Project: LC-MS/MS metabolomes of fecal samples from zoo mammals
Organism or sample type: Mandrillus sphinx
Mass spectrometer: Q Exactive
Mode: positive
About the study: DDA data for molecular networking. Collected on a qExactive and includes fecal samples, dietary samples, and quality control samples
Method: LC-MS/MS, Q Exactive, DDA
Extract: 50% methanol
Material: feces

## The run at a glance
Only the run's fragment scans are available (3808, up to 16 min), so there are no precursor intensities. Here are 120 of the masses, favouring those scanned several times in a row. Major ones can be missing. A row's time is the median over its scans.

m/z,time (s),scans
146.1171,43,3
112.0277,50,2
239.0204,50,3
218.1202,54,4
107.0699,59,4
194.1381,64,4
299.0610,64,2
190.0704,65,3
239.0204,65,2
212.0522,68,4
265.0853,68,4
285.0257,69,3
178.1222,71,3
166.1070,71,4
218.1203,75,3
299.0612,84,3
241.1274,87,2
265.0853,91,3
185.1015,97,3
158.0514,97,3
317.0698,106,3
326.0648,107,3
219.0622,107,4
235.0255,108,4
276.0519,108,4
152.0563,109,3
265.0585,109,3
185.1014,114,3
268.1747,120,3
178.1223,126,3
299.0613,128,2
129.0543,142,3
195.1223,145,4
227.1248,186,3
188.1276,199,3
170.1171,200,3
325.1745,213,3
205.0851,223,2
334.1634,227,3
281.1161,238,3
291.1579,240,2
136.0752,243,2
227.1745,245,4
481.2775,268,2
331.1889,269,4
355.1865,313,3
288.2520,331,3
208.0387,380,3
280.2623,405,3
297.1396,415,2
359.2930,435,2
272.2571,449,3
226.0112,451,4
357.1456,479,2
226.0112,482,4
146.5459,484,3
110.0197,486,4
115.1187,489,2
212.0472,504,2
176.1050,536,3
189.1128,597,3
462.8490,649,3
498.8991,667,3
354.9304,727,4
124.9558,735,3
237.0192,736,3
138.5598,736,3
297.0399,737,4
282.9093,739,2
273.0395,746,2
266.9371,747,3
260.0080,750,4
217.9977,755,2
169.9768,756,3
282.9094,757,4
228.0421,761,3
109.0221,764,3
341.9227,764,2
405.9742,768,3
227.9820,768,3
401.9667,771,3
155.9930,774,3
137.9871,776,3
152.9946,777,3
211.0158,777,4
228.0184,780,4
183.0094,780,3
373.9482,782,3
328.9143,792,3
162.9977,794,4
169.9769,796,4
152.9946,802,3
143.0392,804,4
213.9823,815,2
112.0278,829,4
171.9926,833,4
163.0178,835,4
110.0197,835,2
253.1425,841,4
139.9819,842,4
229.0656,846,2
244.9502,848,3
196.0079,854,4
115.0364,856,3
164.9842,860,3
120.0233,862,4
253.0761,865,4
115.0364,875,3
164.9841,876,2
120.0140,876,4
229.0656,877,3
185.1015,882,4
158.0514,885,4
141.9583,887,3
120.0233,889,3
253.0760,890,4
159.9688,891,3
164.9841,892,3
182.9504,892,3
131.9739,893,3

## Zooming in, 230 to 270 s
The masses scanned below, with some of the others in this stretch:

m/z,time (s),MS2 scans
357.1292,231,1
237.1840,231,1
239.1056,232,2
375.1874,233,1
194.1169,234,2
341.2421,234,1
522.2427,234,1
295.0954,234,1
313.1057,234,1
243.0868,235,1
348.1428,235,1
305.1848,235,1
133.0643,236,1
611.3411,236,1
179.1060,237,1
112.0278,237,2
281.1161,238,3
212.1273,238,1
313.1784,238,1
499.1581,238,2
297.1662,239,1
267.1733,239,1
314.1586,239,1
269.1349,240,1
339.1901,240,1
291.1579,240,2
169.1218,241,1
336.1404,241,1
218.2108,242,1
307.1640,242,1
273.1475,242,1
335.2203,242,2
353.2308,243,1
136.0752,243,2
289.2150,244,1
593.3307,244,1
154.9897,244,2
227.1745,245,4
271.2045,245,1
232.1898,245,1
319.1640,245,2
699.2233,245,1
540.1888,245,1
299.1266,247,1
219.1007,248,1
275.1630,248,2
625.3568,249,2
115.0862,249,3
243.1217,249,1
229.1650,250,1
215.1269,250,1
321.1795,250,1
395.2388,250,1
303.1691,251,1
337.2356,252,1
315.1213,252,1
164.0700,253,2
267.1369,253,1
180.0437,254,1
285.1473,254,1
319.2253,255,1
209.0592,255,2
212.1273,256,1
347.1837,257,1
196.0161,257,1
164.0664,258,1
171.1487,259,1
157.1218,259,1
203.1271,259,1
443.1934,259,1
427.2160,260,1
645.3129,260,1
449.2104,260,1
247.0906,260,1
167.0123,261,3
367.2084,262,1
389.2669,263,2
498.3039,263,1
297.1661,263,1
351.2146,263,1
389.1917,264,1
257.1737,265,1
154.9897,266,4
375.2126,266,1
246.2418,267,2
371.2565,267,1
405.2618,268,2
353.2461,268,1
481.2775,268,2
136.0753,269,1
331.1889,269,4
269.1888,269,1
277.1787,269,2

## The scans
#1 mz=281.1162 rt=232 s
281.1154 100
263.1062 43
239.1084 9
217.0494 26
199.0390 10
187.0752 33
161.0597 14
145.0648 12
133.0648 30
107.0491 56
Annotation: Ion formula C18H17O3+; adduct and structure open. Confidence 1.00.
Peak assignments: 281.1154: precursor | 263.1062: C18H15O2+ | 199.0390: C12H7O3+ | 187.0752: C12H11O2+ | 161.0597: C10H9O2+ | 145.0648: C10H9O+ | 133.0648: C9H9O+ | 107.0491: C7H7O+

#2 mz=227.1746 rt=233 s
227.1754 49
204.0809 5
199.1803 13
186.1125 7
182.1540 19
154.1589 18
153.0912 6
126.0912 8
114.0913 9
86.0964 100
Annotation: C12H23N2O2+; most likely C12H22N2O2 as [M+H]+. No structure assigned. Confidence 0.95. Likely class: Carboxylic acids and derivatives.
Peak assignments: 227.1754: precursor | 199.1803: C11H23N2O+ | 182.1540: C11H20NO+ | 154.1589: C10H20N+ | 153.0912: C9H13O2+ | 126.0912: C7H12NO+ | 114.0913: C6H12NO+ | 86.0964: C5H12N+
Ranked candidates for C12H22N2O2 [M+H]+: 0.51 Cyclo(L-leucyl-leucyl), CC(C)CC1NC(=O)C(CC(C)C)NC1=O | 0.04 Cyclo-(Leu-Ile), CCC(C)C1N=C(O)C(CC(C)C)N=C1O | 0.45 none of these

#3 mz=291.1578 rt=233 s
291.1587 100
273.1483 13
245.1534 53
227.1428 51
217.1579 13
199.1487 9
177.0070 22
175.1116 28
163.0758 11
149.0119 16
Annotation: C17H23O4+; most likely C17H22O4 as [M+H]+. No structure assigned. Confidence 0.90.
Peak assignments: 291.1587: precursor | 273.1483: C17H21O3+ | 245.1534: C16H21O2+ | 227.1428: C16H19O+ | 217.1579: C15H21O+ | 199.1487: C15H19+ | 175.1116: C12H15O+ | 163.0758: C10H11O2+

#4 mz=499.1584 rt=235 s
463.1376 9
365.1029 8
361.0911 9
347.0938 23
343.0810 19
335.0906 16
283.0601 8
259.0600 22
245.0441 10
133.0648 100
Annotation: Ion formula C26H27O10+; adduct and structure open. Confidence 0.92.
Peak assignments: 463.1376: C26H23O8+ | 365.1029: C21H17O6+ | 361.0911: C18H17O8+ | 343.0810: C18H15O7+ | 335.0906: C20H15O5+ | 283.0601: C16H11O5+ | 259.0600: C14H11O5+ | 245.0441: C13H9O5+ | 133.0648: C9H9O+

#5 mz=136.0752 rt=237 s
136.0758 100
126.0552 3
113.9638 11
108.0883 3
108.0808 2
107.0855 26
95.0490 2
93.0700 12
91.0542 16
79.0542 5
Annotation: Ion formula C8H10NO+; adduct and structure open.

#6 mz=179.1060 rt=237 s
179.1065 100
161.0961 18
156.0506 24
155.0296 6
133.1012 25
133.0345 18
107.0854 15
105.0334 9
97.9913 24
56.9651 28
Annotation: C11H15O2+; most likely C11H14O2 as [M+H]+. No structure assigned.

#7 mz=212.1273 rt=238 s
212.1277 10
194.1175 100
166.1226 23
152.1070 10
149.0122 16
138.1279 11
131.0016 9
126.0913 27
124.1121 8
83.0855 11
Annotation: Ion formula C11H18NO3+; adduct and structure open. Confidence 0.99.
Peak assignments: 212.1277: precursor | 194.1175: C11H16NO2+ | 166.1226: C10H16NO+ | 152.1070: C9H14NO+ | 138.1279: C9H16N+ | 126.0913: C7H12NO+ | 124.1121: C8H14N+ | 83.0855: C6H11+

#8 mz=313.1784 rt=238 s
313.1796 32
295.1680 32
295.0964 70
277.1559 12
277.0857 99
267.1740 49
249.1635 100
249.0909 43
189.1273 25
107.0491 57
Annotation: Ion formula C20H25O3+; adduct and structure open.

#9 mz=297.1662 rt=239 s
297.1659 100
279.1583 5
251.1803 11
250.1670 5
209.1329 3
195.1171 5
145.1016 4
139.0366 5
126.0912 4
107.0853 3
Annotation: Tentative composition C14H26NaO5+. A better scan would help confirm this.

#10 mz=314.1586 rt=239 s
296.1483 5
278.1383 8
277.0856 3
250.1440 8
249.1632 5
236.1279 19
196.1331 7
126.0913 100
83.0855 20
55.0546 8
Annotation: Ion formula C15H24NO6+; adduct and structure open. Confidence 0.97. Likely class: Carboxylic acids and derivatives.
Peak assignments: 296.1483: C15H22NO5+ | 278.1383: C15H20NO4+ | 250.1440: C14H20NO3+ | 236.1279: C13H18NO3+ | 196.1331: C11H18NO2+ | 126.0913: C7H12NO+ | 83.0855: C6H11+ | 55.0546: C4H7+

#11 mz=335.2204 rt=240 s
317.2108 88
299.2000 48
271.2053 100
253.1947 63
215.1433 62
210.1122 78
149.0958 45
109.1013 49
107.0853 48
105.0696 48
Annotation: C20H31O4+; most likely C20H30O4 as [M+H]+. No structure assigned. Confidence 0.94.
Peak assignments: 317.2108: C20H29O3+ | 299.2000: C20H27O2+ | 271.2053: C19H27O+ | 253.1947: C19H25+ | 215.1433: C15H19O+ | 149.0958: C10H13O+ | 109.1013: C8H13+ | 107.0853: C8H11+ | 105.0696: C8H9+
Ranked candidates for C20H30O4 [M+H]+: 0.09 C=CC1(C)CC(O)C2(CCC3C(C)(C(=O)O)CCCC3(C)C2=O)C1 | 0.07 8alpha-8-Hydroxy-12-oxo-13-abieten-18-oic acid, CC(C)C1=CC2(O)CCC3C(C)(C(=O)O)CCCC3(C)C2CC1=O | 0.84 none of these

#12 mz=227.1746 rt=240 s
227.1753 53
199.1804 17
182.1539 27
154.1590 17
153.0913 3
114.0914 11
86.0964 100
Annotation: C12H23N2O2+; most likely C12H22N2O2 as [M+H]+. No structure assigned. Confidence 0.97. Likely class: Carboxylic acids and derivatives.
Peak assignments: 227.1753: precursor | 199.1804: C11H23N2O+ | 182.1539: C11H20NO+ | 154.1590: C10H20N+ | 114.0914: C6H12NO+ | 86.0964: C5H12N+
Ranked candidates for C12H22N2O2 [M+H]+: 0.51 Cyclo(L-leucyl-leucyl), CC(C)CC1NC(=O)C(CC(C)C)NC1=O | 0.04 Cyclo-(Leu-Ile), CCC(C)C1N=C(O)C(CC(C)C)N=C1O | 0.45 none of these

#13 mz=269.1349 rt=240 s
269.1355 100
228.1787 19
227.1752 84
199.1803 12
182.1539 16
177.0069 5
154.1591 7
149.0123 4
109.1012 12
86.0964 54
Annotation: By mass alone: 109.1012 C8H13+.

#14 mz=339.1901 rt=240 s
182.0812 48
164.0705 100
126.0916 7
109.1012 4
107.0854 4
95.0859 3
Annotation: Tentative composition C17H27N2O5+. Another ion of the same compound would help confirm this. Confidence 0.88.
Peak assignments: 182.0812: C9H12NO3+ | 164.0705: C9H10NO2+ | 126.0916: C7H12NO+

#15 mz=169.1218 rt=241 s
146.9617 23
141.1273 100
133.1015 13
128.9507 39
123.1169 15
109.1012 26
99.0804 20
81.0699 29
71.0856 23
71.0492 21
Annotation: Ion formula C10H17O2+; adduct and structure open. Confidence 1.00.
Peak assignments: 141.1273: C9H17O+ | 133.1015: C10H13+ | 123.1169: C9H15+ | 109.1012: C8H13+ | 99.0804: C6H11O+ | 81.0699: C6H9+ | 71.0856: C5H11+ | 71.0492: C4H7O+

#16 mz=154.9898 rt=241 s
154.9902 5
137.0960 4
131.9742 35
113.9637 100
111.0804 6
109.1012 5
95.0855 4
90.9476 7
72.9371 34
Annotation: Likely inorganic or metal-containing ion. Confidence 0.80.

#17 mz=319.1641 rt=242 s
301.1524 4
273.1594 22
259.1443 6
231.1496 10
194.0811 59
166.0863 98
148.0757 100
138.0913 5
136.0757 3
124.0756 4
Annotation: C17H23N2O4+; most likely C17H22N2O4 as [M+H]+. No structure assigned. Confidence 0.93.
Peak assignments: 273.1594: C16H21N2O2+ | 259.1443: C15H19N2O2+ | 231.1496: C14H19N2O+ | 194.0811: C10H12NO3+ | 166.0863: C9H12NO2+ | 148.0757: C9H10NO+ | 138.0913: C8H12NO+ | 124.0756: C7H10NO+

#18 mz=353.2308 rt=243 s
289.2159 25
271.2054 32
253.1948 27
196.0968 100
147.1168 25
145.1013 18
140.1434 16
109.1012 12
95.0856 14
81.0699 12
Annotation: C20H33O5+; most likely C20H32O5 as [M+H]+. No structure assigned. Confidence 0.94.
Peak assignments: 289.2159: C19H29O2+ | 271.2054: C19H27O+ | 253.1948: C19H25+ | 147.1168: C11H15+ | 145.1013: C11H13+ | 109.1012: C8H13+ | 95.0856: C7H11+ | 81.0699: C6H9+

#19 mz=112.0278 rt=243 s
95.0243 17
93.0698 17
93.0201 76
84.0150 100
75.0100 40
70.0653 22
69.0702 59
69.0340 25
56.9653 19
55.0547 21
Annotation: By mass alone: 95.0243 C4H3N2O+.

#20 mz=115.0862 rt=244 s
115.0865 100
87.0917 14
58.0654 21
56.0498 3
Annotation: [M+H]+ of C5H10N2O; best candidate, uncertain: 1,3-Dimethyl-2-imidazolidinone, CN1CCN(C)C1=O. Confidence 0.68.
Peak assignments: 115.0865: precursor | 87.0917: C4H11N2+ | 58.0654: C3H8N+ | 56.0498: C3H6N+
Ranked candidates for C5H10N2O [M+H]+: 0.68 1,3-Dimethyl-2-imidazolidinone, CN1CCN(C)C1=O | 0.07 1-methylpiperazin-2-one, CN1CCNCC1=O | 0.25 none of these

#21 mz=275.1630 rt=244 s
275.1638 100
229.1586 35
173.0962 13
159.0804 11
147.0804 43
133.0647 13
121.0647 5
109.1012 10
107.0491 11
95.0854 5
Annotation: [M+H]+ of C17H22O3; best candidate, uncertain: Podocarpic acid, CC1(C(=O)O)CCCC2(C)c3cc(O)ccc3CCC12. Confidence 0.62. Likely class: Prenol lipids.
Peak assignments: 275.1638: precursor | 229.1586: C16H21O+ | 173.0962: C12H13O+ | 159.0804: C11H11O+ | 147.0804: C10H11O+ | 133.0647: C9H9O+ | 121.0647: C8H9O+ | 109.1012: C8H13+ | 107.0491: C7H7O+ | 95.0854: C7H11+
Ranked candidates for C17H22O3 [M+H]+: 0.62 Podocarpic acid, CC1(C(=O)O)CCCC2(C)c3cc(O)ccc3CCC12 | 0.09 13-Hydroxy-8,11,13-podocarpatrien-18-oic acid, CC1(C(=O)O)CCCC2(C)c3ccc(O)cc3CCC12 | 0.07 CC12CCC(=O)C=C1CCC1C2=CCCC1(C)C(=O)O | 0.22 none of these

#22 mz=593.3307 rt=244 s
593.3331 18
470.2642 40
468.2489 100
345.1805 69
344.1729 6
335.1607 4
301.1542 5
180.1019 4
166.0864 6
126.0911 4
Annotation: [M+H]+ of C33H44N4O6; best candidate, uncertain: Urobilinogen, CCC1=C(C)C(Cc2[nH]c(Cc3[nH]c(CC4NC(=O)C(C)=C4CC)c(C)c3CCC(=O)O)c(CCC(=O)O)c2C)NC1=O. Confidence 0.57. Likely class: Tetrapyrroles and derivatives.
Peak assignments: 593.3331: precursor | 470.2642: C26H36N3O5+ | 468.2489: C26H34N3O5+ | 345.1805: C19H25N2O4+ | 301.1542: C17H21N2O3+ | 166.0864: C9H12NO2+
Ranked candidates for C33H44N4O6 [M+H]+: 0.57 Urobilinogen, CCC1=C(C)C(Cc2[nH]c(Cc3[nH]c(CC4NC(=O)C(C)=C4CC)c(C)c3CCC(=O)O)c(CCC(=O)O)c2C)NC1=O | 0.04 CCC=C(C)C(Cc1[nH]c(C=C2N=C(CC3NC(=O)C(C)=C3CC)C(C)=C2CCC(=O)O)c(CCC(=O)O)c1C)NC=O | 0.04 CCC1=C(C)C(Cc2[nH]c(Cc3[nH]c(CC4NC(=O)C(CC)=C4C)c(C)c3CCC(=O)O)c(CCC(=O)O)c2C)NC1=O | 0.35 none of these

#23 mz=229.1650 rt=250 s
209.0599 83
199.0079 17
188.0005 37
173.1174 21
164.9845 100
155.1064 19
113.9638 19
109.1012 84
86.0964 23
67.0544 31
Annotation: Ion formula C10H21N4O2+; adduct and structure open. A better scan would help confirm this. Much of the strong signal is not assigned to this ion.

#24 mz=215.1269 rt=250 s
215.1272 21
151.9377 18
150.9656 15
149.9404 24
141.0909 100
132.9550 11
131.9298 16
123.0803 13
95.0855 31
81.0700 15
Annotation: C11H19O4+; most likely C11H18O4 as [M+H]+. No structure assigned. Confidence 0.74.
Peak assignments: 215.1272: precursor | 141.0909: C8H13O2+ | 123.0803: C8H11O+ | 95.0855: C7H11+ | 81.0700: C6H9+

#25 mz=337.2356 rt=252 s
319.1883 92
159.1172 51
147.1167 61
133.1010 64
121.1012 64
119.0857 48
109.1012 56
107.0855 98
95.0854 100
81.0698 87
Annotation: C20H33O4+; most likely C20H32O4 as [M+H]+. No structure assigned. Confidence 0.82.
Peak assignments: 159.1172: C12H15+ | 147.1167: C11H15+ | 133.1010: C10H13+ | 121.1012: C9H13+ | 119.0857: C9H11+ | 109.1012: C8H13+ | 107.0855: C8H11+ | 95.0854: C7H11+ | 81.0698: C6H9+
Ranked candidates for C20H32O4 [M+H]+: 0.06 C=C1CCC2C(C)(C(=O)O)CCCC2(C)C1CCC(=CCO)CO | 0.04 CC1(C(=O)O)CCCC2(C)C3CCC4CC3(CCC12)CC4(O)CO | 0.90 none of these

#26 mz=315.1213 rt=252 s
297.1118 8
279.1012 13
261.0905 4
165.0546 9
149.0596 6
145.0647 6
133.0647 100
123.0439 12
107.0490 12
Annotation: C18H19O5+; most likely C18H18O5 as [M+H]+. No structure assigned. Confidence 0.99.
Peak assignments: 297.1118: C18H17O4+ | 279.1012: C18H15O3+ | 165.0546: C9H9O3+ | 149.0596: C9H9O2+ | 145.0647: C10H9O+ | 133.0647: C9H9O+ | 123.0439: C7H7O2+ | 107.0490: C7H7O+
Ranked candidates for C18H18O5 [M+H]+: 0.26 5-Hydroxyenterolactone, O=C1OCC(Cc2cccc(O)c2)C1Cc1cc(O)cc(O)c1 | 0.10 4'-Hydroxyenterolactone, O=C1OCC(Cc2ccc(O)c(O)c2)C1Cc1cccc(O)c1 | 0.08 4-Hydroxyenterolactone, O=C1OCC(Cc2cccc(O)c2)C1Cc1ccc(O)c(O)c1 | 0.04 6'-Hydroxyenterolactone, O=C1OCC(Cc2cc(O)ccc2O)C1Cc1cccc(O)c1 | 0.04 6-Hydroxyenterolactone, O=C1OCC(Cc2cccc(O)c2)C1Cc1cc(O)ccc1O | 0.48 none of these

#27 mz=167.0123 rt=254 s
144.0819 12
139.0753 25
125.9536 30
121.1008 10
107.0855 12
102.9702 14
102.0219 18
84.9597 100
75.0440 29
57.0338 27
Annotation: Likely inorganic or metal-containing ion. A better scan would help confirm this. Confidence 0.78.

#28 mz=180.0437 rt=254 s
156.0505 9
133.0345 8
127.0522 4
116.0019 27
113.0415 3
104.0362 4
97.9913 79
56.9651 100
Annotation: Probably not a sample metabolite as such: calcium adduct ion, CaC6H10N3O+. Confidence 0.94.

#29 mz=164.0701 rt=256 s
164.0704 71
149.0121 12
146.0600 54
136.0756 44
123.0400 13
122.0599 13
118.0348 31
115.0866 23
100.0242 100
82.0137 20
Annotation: Ion formula C9H10NO2+; adduct and structure open. A better scan would help confirm this. Much of the strong signal is not assigned to this ion.

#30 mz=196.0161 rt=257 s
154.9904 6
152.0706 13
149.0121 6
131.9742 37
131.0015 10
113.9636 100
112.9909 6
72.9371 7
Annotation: Probably not a sample metabolite as such: iron adduct ion, FeC6H10N3O+. Confidence 0.86.

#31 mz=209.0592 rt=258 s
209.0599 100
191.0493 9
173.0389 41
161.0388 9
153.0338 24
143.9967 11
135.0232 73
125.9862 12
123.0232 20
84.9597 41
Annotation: Losses from the precursor: H2O to 191.0493, 2 H2O to 173.0389.

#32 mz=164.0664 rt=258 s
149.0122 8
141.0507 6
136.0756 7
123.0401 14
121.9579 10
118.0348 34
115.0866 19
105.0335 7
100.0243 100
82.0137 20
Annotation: No annotation.

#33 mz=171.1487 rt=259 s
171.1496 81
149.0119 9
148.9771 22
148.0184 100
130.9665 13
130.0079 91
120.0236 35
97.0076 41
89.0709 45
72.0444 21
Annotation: C9H19N2O+; most likely C9H18N2O as [M+H]+. No structure assigned.

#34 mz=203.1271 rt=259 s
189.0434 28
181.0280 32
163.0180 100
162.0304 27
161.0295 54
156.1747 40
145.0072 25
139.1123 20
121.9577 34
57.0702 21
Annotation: C10H19O4+; most likely C10H18O4 as [M+H]+. No structure assigned. Much of the strong signal is not assigned to this ion.

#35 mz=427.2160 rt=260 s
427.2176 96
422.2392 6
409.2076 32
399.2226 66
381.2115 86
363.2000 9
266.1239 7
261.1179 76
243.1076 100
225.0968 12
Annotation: Losses from the precursor: H2O to 409.2076, CO to 399.2226, CH2O2 to 381.2115.

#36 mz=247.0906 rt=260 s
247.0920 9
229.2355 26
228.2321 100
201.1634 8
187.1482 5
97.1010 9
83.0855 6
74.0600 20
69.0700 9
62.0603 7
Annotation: Appears at about the same time as scan 34, and the two masses fit one molecule, C10H18O4, as [M+H]+ there and [M+2Na-H]+ here. Without that clue: By mass alone: 74.0600 C3H8NO+, 69.0700 C5H9+, 62.0603 C2H8NO+.

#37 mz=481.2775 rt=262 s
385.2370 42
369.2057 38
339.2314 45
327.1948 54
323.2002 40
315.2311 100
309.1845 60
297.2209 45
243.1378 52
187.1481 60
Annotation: Tentative composition C26H41O8+. Confidence 0.76.
Peak assignments: 385.2370: C24H33O4+ | 369.2057: C23H29O4+ | 339.2314: C23H31O2+ | 315.2311: C21H31O2+ | 297.2209: C21H29O+ | 243.1378: C16H19O2+ | 187.1481: C14H19+

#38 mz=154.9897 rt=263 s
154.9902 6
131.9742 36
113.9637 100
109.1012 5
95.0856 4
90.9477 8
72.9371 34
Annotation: Likely inorganic or metal-containing ion. Confidence 0.80.

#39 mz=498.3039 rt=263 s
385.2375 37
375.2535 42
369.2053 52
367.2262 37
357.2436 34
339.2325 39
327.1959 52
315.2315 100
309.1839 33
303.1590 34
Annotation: C26H44NO8+; most likely C26H40O8 as [M+NH4]+. No structure assigned. Confidence 0.85.
Peak assignments: 385.2375: C24H33O4+ | 375.2535: C23H35O4+ | 369.2053: C23H29O4+ | 367.2262: C24H31O3+ | 339.2325: C23H31O2+ | 315.2315: C21H31O2+

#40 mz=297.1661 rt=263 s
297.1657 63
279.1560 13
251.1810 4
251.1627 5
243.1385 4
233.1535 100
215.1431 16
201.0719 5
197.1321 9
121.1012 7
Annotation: Ion formula C14H26NaO5+; adduct and structure open. Another ion of the same compound would help confirm this.

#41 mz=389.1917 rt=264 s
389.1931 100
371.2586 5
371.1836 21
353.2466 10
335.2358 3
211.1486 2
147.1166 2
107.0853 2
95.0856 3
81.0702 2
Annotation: Tentative composition C20H30NaO6+. Confidence 0.82.
Peak assignments: 389.1931: precursor | 371.1836: C20H28NaO5+ | 211.1486: C16H19+ | 147.1166: C11H15+ | 107.0853: C8H11+ | 95.0856: C7H11+ | 81.0702: C6H9+

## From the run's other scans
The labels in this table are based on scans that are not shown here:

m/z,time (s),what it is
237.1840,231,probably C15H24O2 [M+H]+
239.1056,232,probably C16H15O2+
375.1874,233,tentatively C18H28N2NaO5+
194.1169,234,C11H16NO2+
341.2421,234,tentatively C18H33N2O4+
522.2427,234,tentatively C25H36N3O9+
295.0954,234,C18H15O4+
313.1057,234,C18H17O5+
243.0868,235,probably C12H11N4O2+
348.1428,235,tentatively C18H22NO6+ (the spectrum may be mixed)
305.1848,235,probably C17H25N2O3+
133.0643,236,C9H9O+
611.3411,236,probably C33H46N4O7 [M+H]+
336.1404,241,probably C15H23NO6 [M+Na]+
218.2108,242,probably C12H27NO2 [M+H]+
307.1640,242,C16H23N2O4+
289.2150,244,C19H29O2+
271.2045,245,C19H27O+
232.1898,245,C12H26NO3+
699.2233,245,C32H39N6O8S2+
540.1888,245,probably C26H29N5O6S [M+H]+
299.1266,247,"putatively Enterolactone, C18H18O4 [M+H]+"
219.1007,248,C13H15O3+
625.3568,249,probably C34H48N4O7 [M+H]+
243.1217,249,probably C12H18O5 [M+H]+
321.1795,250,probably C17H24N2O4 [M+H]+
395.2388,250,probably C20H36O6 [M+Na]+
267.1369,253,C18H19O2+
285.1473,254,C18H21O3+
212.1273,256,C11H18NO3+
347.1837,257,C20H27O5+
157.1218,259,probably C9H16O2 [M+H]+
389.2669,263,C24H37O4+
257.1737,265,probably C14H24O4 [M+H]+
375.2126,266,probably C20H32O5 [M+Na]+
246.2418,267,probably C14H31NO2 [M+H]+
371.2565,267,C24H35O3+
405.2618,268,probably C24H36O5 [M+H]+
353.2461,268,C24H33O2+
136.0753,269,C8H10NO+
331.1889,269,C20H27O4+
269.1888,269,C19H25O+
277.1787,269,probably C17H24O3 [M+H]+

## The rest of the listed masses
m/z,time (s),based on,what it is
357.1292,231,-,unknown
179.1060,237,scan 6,probably C11H14O2 [M+H]+
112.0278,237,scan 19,unknown
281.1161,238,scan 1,C18H17O3+
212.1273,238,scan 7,C11H18NO3+
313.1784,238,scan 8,probably C20H25O3+
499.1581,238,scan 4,C26H27O10+
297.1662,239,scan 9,tentatively C14H26NaO5+
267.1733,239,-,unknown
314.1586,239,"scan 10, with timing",probably [M+H]+ of the molecule that gives 336.1404 (C15H23NO6)
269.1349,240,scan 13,unknown
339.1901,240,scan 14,tentatively C17H27N2O5+
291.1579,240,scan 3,probably C17H22O4 [M+H]+
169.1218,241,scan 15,C10H17O2+
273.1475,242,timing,probably [M+H-H2O]+ of the molecule that gives 291.1579 (C17H22O4)
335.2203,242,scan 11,probably C20H30O4 [M+H]+
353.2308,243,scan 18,probably C20H32O5 [M+H]+
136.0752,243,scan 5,probably C8H10NO+
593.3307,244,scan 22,"tentatively Urobilinogen, C33H44N4O6 [M+H]+"
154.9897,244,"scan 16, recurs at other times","probably an inorganic or metal-containing ion (perhaps background, or a peak's tail)"
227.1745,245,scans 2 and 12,probably C12H22N2O2 [M+H]+
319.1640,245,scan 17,probably C17H22N2O4 [M+H]+
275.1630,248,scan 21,"tentatively Podocarpic acid, C17H22O3 [M+H]+"
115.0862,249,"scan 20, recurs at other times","tentatively 1,3-Dimethyl-2-imidazolidinone, C5H10N2O [M+H]+ (perhaps background, or a peak's tail)"
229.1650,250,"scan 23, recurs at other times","probably C10H21N4O2+ (the spectrum may be mixed) (perhaps background, or a peak's tail)"
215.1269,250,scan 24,probably C11H18O4 [M+H]+
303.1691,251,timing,probably [M+H-H2O]+ of the molecule that gives 321.1795 (C17H24N2O4)
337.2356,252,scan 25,probably C20H32O4 [M+H]+
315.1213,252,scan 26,probably C18H18O5 [M+H]+
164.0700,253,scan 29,probably C9H10NO2+ (the spectrum may be mixed)
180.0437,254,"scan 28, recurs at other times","probably a calcium adduct ion (perhaps background, or a peak's tail)"
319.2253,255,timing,probably [M+H-H2O]+ of the molecule that gives 337.2356 (C20H32O4)
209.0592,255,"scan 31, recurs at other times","unknown (perhaps background, or a peak's tail)"
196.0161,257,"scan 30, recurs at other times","probably an iron adduct ion (perhaps background, or a peak's tail)"
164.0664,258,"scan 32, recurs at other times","unknown (perhaps background, or a peak's tail)"
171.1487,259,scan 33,probably C9H18N2O [M+H]+
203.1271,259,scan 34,probably C10H18O4 [M+H]+ (the spectrum may be mixed)
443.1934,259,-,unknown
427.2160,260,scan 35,unknown
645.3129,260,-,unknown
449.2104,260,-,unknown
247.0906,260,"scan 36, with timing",probably [M+2Na-H]+ of the molecule that gives 203.1271 (C10H18O4)
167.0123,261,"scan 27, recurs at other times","probably an inorganic or metal-containing ion (perhaps background, or a peak's tail)"
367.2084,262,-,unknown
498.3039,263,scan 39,probably C26H40O8 [M+NH4]+
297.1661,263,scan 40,probably C14H26NaO5+
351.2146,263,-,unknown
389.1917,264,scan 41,tentatively C20H30NaO6+
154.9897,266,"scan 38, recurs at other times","probably an inorganic or metal-containing ion (perhaps background, or a peak's tail)"
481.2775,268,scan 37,tentatively C26H41O8+

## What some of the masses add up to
- At 240 s, 2 masses probably come from one molecule, C17H22O4: 291.1579 [M+H]+ and 273.1475 [M+H-H2O]+.
- At 241 s, 2 masses probably come from one molecule, C15H23NO6: 336.1404 [M+Na]+ and 314.1586 [M+H]+.
- At 250 s, 2 masses probably come from one molecule, C17H24N2O4: 321.1795 [M+H]+ and 303.1691 [M+H-H2O]+.
- At 252 s, 2 masses probably come from one molecule, C20H32O4: 337.2356 [M+H]+ and 319.2253 [M+H-H2O]+.
- At 259 s, 2 masses probably come from one molecule, C10H18O4: 203.1271 [M+H]+ and 247.0906 [M+2Na-H]+.